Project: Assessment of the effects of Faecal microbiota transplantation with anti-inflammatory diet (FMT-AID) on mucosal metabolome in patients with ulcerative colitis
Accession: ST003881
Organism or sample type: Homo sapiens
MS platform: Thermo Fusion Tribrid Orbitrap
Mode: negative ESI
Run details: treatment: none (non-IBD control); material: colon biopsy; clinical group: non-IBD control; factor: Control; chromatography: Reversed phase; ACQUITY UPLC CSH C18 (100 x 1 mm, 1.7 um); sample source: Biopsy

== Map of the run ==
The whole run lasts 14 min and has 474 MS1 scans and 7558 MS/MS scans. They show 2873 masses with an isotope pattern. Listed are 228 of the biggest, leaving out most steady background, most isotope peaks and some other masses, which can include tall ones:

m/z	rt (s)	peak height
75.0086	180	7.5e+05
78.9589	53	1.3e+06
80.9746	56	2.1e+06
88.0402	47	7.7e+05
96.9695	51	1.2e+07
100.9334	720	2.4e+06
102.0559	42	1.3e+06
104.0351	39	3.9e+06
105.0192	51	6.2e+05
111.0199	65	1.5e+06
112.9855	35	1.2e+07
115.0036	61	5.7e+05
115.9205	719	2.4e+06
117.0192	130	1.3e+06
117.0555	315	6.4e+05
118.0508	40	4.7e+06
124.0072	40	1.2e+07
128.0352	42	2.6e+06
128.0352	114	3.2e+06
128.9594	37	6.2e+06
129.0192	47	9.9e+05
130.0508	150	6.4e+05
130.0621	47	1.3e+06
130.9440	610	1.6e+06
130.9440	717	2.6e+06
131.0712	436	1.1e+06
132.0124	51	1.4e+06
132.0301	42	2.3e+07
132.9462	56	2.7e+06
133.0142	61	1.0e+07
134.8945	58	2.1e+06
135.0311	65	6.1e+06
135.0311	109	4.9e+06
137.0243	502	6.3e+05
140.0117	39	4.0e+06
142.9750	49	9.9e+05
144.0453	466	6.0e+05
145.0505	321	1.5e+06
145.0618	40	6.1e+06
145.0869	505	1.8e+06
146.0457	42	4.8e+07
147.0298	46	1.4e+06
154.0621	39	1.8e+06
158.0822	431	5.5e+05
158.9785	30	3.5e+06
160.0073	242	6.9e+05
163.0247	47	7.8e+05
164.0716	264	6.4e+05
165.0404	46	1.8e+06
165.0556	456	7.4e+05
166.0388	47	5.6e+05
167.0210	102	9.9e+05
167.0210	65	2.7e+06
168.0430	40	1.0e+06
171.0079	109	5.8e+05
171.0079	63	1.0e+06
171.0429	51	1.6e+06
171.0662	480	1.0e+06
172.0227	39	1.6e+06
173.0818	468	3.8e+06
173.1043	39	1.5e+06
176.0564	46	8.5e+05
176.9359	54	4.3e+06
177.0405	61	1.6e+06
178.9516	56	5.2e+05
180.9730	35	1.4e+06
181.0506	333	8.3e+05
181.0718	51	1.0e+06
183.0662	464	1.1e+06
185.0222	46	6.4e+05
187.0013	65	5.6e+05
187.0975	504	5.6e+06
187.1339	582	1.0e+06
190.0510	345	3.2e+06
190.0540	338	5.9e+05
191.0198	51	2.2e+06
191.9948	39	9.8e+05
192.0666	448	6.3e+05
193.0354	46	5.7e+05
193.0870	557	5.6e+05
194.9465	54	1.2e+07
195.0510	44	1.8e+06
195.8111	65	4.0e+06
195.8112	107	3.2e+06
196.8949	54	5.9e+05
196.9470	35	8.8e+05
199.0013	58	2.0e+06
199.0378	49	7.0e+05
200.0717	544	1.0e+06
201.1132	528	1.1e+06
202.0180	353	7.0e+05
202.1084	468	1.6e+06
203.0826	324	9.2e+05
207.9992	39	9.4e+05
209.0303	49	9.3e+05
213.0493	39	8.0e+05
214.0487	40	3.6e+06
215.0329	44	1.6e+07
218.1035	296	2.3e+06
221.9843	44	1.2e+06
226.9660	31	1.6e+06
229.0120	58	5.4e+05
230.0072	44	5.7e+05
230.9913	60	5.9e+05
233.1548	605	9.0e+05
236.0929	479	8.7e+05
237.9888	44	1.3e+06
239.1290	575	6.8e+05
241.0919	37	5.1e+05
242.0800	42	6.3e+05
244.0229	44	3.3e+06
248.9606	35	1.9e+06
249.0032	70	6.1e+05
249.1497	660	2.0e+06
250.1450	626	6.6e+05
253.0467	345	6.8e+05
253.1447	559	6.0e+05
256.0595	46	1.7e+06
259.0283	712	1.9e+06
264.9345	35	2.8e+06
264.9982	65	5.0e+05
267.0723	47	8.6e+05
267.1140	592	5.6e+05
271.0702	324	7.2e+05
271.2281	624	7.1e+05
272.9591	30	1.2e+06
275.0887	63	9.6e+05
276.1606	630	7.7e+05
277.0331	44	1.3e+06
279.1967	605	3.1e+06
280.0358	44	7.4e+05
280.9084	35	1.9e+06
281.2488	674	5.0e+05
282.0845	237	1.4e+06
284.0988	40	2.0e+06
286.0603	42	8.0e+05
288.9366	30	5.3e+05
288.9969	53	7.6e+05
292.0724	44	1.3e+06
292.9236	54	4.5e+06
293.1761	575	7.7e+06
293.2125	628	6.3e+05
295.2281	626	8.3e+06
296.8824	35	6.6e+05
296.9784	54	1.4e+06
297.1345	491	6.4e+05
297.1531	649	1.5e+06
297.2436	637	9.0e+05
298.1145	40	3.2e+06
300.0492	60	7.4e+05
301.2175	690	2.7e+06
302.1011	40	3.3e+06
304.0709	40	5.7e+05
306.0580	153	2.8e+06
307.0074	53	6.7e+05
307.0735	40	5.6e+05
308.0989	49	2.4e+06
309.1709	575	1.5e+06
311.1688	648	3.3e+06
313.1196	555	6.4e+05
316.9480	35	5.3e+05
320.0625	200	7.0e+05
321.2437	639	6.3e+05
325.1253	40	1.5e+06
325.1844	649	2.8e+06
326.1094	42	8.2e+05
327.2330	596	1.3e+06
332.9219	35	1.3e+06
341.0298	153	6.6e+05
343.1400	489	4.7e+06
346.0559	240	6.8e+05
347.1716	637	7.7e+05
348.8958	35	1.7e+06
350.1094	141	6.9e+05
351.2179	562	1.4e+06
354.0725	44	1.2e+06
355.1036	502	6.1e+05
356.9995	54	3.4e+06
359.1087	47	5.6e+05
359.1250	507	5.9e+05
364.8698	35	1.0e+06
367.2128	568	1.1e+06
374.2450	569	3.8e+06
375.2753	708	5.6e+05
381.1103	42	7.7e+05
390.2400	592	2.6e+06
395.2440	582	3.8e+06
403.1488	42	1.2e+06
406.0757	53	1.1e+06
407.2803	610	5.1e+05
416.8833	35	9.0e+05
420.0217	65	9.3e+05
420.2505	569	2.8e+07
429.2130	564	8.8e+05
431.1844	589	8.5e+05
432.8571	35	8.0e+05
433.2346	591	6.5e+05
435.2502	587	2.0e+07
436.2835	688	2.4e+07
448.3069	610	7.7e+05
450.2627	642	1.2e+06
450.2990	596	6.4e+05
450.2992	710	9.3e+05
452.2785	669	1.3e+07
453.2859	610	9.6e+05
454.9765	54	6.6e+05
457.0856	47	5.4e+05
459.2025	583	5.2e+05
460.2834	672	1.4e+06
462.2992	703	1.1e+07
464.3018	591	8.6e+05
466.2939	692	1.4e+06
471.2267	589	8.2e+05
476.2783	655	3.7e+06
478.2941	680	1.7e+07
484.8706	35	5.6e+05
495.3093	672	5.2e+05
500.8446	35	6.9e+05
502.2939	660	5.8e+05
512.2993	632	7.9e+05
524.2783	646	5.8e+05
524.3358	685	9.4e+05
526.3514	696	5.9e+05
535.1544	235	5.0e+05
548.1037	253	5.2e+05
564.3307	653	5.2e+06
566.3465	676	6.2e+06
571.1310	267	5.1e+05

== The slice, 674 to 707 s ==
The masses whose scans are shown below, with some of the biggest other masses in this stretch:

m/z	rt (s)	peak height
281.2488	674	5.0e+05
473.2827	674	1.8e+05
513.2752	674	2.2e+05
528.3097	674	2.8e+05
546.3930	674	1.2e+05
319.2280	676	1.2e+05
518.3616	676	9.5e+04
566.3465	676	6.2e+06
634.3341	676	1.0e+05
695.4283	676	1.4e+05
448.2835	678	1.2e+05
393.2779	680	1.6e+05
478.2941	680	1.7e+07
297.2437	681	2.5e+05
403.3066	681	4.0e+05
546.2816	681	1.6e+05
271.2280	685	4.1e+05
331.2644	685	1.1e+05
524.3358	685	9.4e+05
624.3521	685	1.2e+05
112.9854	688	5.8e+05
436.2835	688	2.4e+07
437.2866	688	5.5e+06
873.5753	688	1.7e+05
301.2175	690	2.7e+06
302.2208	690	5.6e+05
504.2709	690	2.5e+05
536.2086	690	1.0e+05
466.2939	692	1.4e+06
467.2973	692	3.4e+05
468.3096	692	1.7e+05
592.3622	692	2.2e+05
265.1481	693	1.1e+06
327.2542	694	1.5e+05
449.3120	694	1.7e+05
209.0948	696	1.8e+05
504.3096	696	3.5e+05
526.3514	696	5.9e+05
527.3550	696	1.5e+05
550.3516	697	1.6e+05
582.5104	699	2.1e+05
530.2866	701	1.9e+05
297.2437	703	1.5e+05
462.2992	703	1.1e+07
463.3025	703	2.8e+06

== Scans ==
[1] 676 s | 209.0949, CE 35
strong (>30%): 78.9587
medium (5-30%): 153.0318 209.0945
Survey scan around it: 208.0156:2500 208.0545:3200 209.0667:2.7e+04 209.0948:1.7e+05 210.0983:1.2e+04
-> Likely formula C8H19O4P ([M-H]-, ion C8H18O4P-).
Peak assignments: m/z 78.9587 O3P- (loss of C8H18O) | m/z 153.0318 C4H10O4P- (loss of C4H8) | m/z 209.0945 C8H18O4P- precursor
Structure candidates for C8H19O4P [M-H]-, most likely first: Di-n-butyl phosphate, CCCCOP(=O)(O)OCCCC (0.35) | Octyl dihydrogen phosphate, CCCCCCCCOP(=O)(O)O (0.07) | none of these (0.58)

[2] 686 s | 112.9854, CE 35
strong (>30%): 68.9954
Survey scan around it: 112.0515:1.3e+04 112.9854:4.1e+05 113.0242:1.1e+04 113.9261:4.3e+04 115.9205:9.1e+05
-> Likely formula C2HF3O2 ([M-H]-, ion C2F3O2-). A better scan would help confirm this.
Peak assignments: m/z 68.9954 CF3- (loss of CO2)
Structure candidates for C2HF3O2 [M-H]-, most likely first: Trifluoroacetic acid, O=C(O)C(F)(F)F (0.45) | 2,2-difluoro-2-hydroxyacetyl fluoride, O=C(F)C(O)(F)F (0.16) | difluoromethyl carbonofluoridate, O=C(F)OC(F)F (0.03) | none of these (0.36)

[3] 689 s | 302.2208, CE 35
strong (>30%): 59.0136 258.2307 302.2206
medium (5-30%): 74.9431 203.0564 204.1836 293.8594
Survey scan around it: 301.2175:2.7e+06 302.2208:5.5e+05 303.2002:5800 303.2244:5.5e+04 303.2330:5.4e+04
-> The ion is C20H29O2-. What was isolated is the M+1 isotope of that ion.

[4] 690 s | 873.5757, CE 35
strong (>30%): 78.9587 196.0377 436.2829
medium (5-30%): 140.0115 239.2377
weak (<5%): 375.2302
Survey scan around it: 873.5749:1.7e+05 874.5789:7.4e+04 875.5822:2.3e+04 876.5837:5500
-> The ion is C42H87N2O12P2-. Class: Glycerophospholipids.
Peak assignments: m/z 78.9587 O3P- | m/z 140.0115 C2H7NO4P- | m/z 196.0377 C5H11NO5P- | m/z 239.2377 C16H31O- | m/z 375.2302 C19H36O5P- | m/z 436.2829 C21H43NO6P-

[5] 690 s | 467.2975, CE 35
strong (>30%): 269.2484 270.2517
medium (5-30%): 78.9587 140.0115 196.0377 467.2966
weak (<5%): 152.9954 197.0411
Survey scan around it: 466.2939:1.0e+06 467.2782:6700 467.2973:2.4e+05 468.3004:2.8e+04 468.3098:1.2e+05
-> The ion is C22H45NO7P-. What was isolated is the M+1 isotope of that ion.

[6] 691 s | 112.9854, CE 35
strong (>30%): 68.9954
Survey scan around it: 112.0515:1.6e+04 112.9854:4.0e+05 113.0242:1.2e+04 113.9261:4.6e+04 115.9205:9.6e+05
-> [M-H]- of C2HF3O2, probably Trifluoroacetic acid, O=C(O)C(F)(F)F. Class: Carboxylic acids and derivatives.
Peak assignments: m/z 68.9954 CF3- (loss of CO2)
Structure candidates for C2HF3O2 [M-H]-, most likely first: Trifluoroacetic acid, O=C(O)C(F)(F)F (0.81) | none of these (0.19)

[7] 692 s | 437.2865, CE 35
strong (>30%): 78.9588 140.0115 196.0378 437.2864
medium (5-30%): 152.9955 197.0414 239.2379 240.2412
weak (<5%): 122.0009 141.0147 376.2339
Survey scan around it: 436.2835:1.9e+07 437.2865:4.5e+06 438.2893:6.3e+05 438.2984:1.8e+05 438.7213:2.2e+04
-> The ion is C21H43NO6P-. Class: Glycerophospholipids. What was isolated is the M+1 isotope of that ion.

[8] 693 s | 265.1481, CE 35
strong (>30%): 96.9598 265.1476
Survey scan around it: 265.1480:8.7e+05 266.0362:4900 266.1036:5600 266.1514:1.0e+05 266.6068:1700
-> [M-H]- of C12H26O4S; probably Dodecyl sulfate, CCCCCCCCCCCCOS(=O)(=O)O or a near isomer. Class: Organic sulfuric acids and derivatives.
Peak assignments: m/z 96.9598 HO4S- (loss of C12H24) | m/z 265.1476 C12H25O4S- precursor

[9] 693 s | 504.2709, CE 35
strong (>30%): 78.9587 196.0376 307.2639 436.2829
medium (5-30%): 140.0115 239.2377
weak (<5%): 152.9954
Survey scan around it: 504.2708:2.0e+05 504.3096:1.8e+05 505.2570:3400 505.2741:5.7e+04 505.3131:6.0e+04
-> Likely the lipid LPE O-16:1 (C21H44NO6P, [M-H+HCOONa]-). Another ion of the same compound would help confirm this.
Peak assignments: m/z 78.9587 O3P- | m/z 239.2377 C16H31O- | m/z 307.2639 C20H35O2- | m/z 436.2829 C21H43NO6P- (loss of CHNaO2)

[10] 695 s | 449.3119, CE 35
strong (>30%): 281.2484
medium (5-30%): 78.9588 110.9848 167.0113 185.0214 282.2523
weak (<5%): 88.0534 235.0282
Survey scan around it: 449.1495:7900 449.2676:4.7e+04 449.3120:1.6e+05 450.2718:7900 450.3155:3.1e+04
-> Tentative composition C23H45O8-. Another ion of the same compound would help confirm this.
Peak assignments: m/z 281.2484 C18H33O2- (loss of C5H12O6)

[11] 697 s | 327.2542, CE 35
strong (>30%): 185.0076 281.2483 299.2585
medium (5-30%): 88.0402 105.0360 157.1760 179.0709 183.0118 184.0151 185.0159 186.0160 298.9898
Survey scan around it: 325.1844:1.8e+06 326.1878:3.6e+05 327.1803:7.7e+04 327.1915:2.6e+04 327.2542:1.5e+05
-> The ion is C19H35O4-.

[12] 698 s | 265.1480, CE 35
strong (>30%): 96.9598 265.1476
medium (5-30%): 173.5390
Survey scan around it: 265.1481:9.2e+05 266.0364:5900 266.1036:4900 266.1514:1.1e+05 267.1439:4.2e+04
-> [M-H]- of C12H26O4S; probably Dodecyl sulfate, CCCCCCCCCCCCOS(=O)(=O)O or a near isomer. Class: Organic sulfuric acids and derivatives.
Peak assignments: m/z 96.9598 HO4S- (loss of C12H24) | m/z 265.1476 C12H25O4S- precursor

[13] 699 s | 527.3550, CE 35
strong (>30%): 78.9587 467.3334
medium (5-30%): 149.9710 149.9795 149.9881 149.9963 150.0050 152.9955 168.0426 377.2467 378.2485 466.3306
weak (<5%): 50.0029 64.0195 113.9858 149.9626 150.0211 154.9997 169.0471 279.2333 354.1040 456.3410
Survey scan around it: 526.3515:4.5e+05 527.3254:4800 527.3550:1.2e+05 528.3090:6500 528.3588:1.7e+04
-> Tentatively the lipid LPC O-16:0 (C24H52NO6P, [M+HCOO]-). What was isolated is the M+1 isotope of that ion.

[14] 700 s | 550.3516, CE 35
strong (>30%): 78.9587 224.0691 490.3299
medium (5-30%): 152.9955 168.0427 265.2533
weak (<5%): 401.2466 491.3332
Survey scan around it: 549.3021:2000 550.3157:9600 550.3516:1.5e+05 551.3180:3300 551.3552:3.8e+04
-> The ion is C27H53NO8P-. Class: Glycerophospholipids.
Peak assignments: m/z 78.9587 O3P- | m/z 152.9955 C3H6O5P- | m/z 168.0427 C4H11NO4P- | m/z 224.0691 C7H15NO5P- | m/z 265.2533 C18H33O- | m/z 490.3299 C25H49NO6P- (loss of C2H4O2)

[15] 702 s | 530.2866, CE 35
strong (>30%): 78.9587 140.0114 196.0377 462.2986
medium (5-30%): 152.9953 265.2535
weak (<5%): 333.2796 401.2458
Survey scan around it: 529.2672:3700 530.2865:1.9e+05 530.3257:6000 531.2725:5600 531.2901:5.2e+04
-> Likely the lipid LPE O-18:2 (C23H46NO6P, [M-H+HCOONa]-). Another ion of the same compound would help confirm this.
Peak assignments: m/z 78.9587 O3P- | m/z 265.2535 C18H33O- | m/z 333.2796 C22H37O2- | m/z 462.2986 C23H45NO6P- (loss of CHNaO2)

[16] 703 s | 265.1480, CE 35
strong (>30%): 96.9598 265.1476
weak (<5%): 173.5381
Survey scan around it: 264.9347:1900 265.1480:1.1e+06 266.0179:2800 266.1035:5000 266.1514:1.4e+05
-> [M-H]- of C12H26O4S; probably Dodecyl sulfate, CCCCCCCCCCCCOS(=O)(=O)O or a near isomer. Class: Organic sulfuric acids and derivatives.
Peak assignments: m/z 96.9598 HO4S- (loss of C12H24) | m/z 265.1476 C12H25O4S- precursor

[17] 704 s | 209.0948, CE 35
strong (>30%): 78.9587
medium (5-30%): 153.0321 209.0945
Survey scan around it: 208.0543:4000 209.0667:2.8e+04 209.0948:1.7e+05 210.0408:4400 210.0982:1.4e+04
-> Likely formula C8H19O4P ([M-H]-, ion C8H18O4P-). Class: Organic phosphoric acids and derivatives.
Peak assignments: m/z 78.9587 O3P- (loss of C8H18O) | m/z 153.0321 C4H10O4P- (loss of C4H8) | m/z 209.0945 C8H18O4P- precursor
Structure candidates for C8H19O4P [M-H]-, most likely first: Di-n-butyl phosphate, CCCCOP(=O)(O)OCCCC (0.36) | bis(2-methylpropyl) hydrogen phosphate, CC(C)COP(=O)(O)OCC(C)C (0.05) | ditert-butyl hydrogen phosphate, CC(C)(C)OP(=O)(O)OC(C)(C)C (0.04) | none of these (0.55)

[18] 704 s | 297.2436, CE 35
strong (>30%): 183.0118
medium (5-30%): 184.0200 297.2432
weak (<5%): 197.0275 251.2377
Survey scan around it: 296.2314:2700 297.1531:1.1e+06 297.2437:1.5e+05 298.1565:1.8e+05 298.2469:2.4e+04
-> Likely formula C18H34O3 ([M-H]-, ion C18H33O3-). The spectrum may be mixed.

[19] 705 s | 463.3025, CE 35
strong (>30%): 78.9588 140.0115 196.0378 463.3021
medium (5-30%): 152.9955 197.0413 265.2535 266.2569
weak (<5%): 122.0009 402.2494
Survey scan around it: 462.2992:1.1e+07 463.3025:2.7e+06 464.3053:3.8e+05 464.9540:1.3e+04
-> Likely the lipid LPE O-18:2 (C23H46NO6P, [M-H]-). What was isolated is the M+1 isotope of that ion.

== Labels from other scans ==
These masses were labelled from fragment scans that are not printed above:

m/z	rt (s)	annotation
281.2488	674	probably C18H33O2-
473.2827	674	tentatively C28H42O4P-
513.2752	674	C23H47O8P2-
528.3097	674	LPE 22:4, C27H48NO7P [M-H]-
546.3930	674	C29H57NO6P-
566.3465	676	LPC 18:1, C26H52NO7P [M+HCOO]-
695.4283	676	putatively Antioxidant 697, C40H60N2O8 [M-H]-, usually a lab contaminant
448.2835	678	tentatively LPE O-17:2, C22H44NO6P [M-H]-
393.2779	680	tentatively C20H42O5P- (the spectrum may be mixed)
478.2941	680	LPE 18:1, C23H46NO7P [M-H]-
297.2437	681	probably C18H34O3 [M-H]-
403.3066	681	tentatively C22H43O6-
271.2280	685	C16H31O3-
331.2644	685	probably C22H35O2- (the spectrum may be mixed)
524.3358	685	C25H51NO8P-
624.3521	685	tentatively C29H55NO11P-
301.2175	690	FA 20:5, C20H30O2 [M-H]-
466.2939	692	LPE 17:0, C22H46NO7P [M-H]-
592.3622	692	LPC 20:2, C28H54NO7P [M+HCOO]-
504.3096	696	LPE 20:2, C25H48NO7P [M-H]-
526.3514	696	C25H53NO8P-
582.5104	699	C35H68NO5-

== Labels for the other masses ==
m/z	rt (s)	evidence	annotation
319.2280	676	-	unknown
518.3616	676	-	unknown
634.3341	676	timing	probably [M+HCOO+HCOONa]- of the molecule that gives 566.3465 (LPC 18:1)
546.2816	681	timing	probably [M-H+HCOONa]- of the molecule that gives 478.2941 (LPE 18:1)
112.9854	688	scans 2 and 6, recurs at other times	likely Trifluoroacetic acid, C2HF3O2 [M-H]-, usually a lab contaminant (perhaps background, or a peak's tail)
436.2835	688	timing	probably [M-H]- of the molecule that gives 504.2709 (likely LPE O-16:1)
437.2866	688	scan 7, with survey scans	probably an isotope peak of 436.2835
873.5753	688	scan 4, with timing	probably [2M-H]- of the molecule that gives 504.2709 (likely LPE O-16:1)
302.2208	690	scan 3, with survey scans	probably an isotope peak of 301.2175
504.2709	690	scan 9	likely LPE O-16:1, C21H44NO6P [M-H+HCOONa]-
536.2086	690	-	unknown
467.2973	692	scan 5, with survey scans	probably an isotope peak of 466.2939
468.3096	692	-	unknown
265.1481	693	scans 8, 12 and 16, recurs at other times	likely Dodecyl sulfate or an isomer, C12H26O4S [M-H]-, usually a lab contaminant (perhaps background, or a peak's tail)
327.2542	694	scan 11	probably C19H35O4-
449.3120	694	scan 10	tentatively C23H45O8-
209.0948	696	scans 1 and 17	probably C8H19O4P [M-H]-
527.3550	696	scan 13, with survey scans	probably an isotope peak of 526.3514
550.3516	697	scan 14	C27H53NO8P-
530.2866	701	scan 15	likely LPE O-18:2, C23H46NO6P [M-H+HCOONa]-
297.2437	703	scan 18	probably C18H34O3 [M-H]- (the spectrum may be mixed)
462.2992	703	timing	probably [M-H]- of the molecule that gives 530.2866 (likely LPE O-18:2)
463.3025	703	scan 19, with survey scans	probably an isotope peak of 462.2992

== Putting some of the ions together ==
- At 676 s, 2 masses probably come from one molecule, LPC 18:1 (C26H52NO7P): 566.3465 [M+HCOO]- and 634.3341 [M+HCOO+HCOONa]-.
- At 680 s, 2 masses probably come from one molecule, LPE 18:1 (C23H46NO7P): 478.2941 [M-H]- and 546.2816 [M-H+HCOONa]-.
- At 690 s, 3 masses probably come from one molecule, likely LPE O-16:1 (C21H44NO6P): 504.2709 [M-H+HCOONa]-, 436.2835 [M-H]- and 873.5753 [2M-H]-.
- At 701 s, 2 masses probably come from one molecule, likely LPE O-18:2 (C23H46NO6P): 530.2866 [M-H+HCOONa]- and 462.2992 [M-H]-.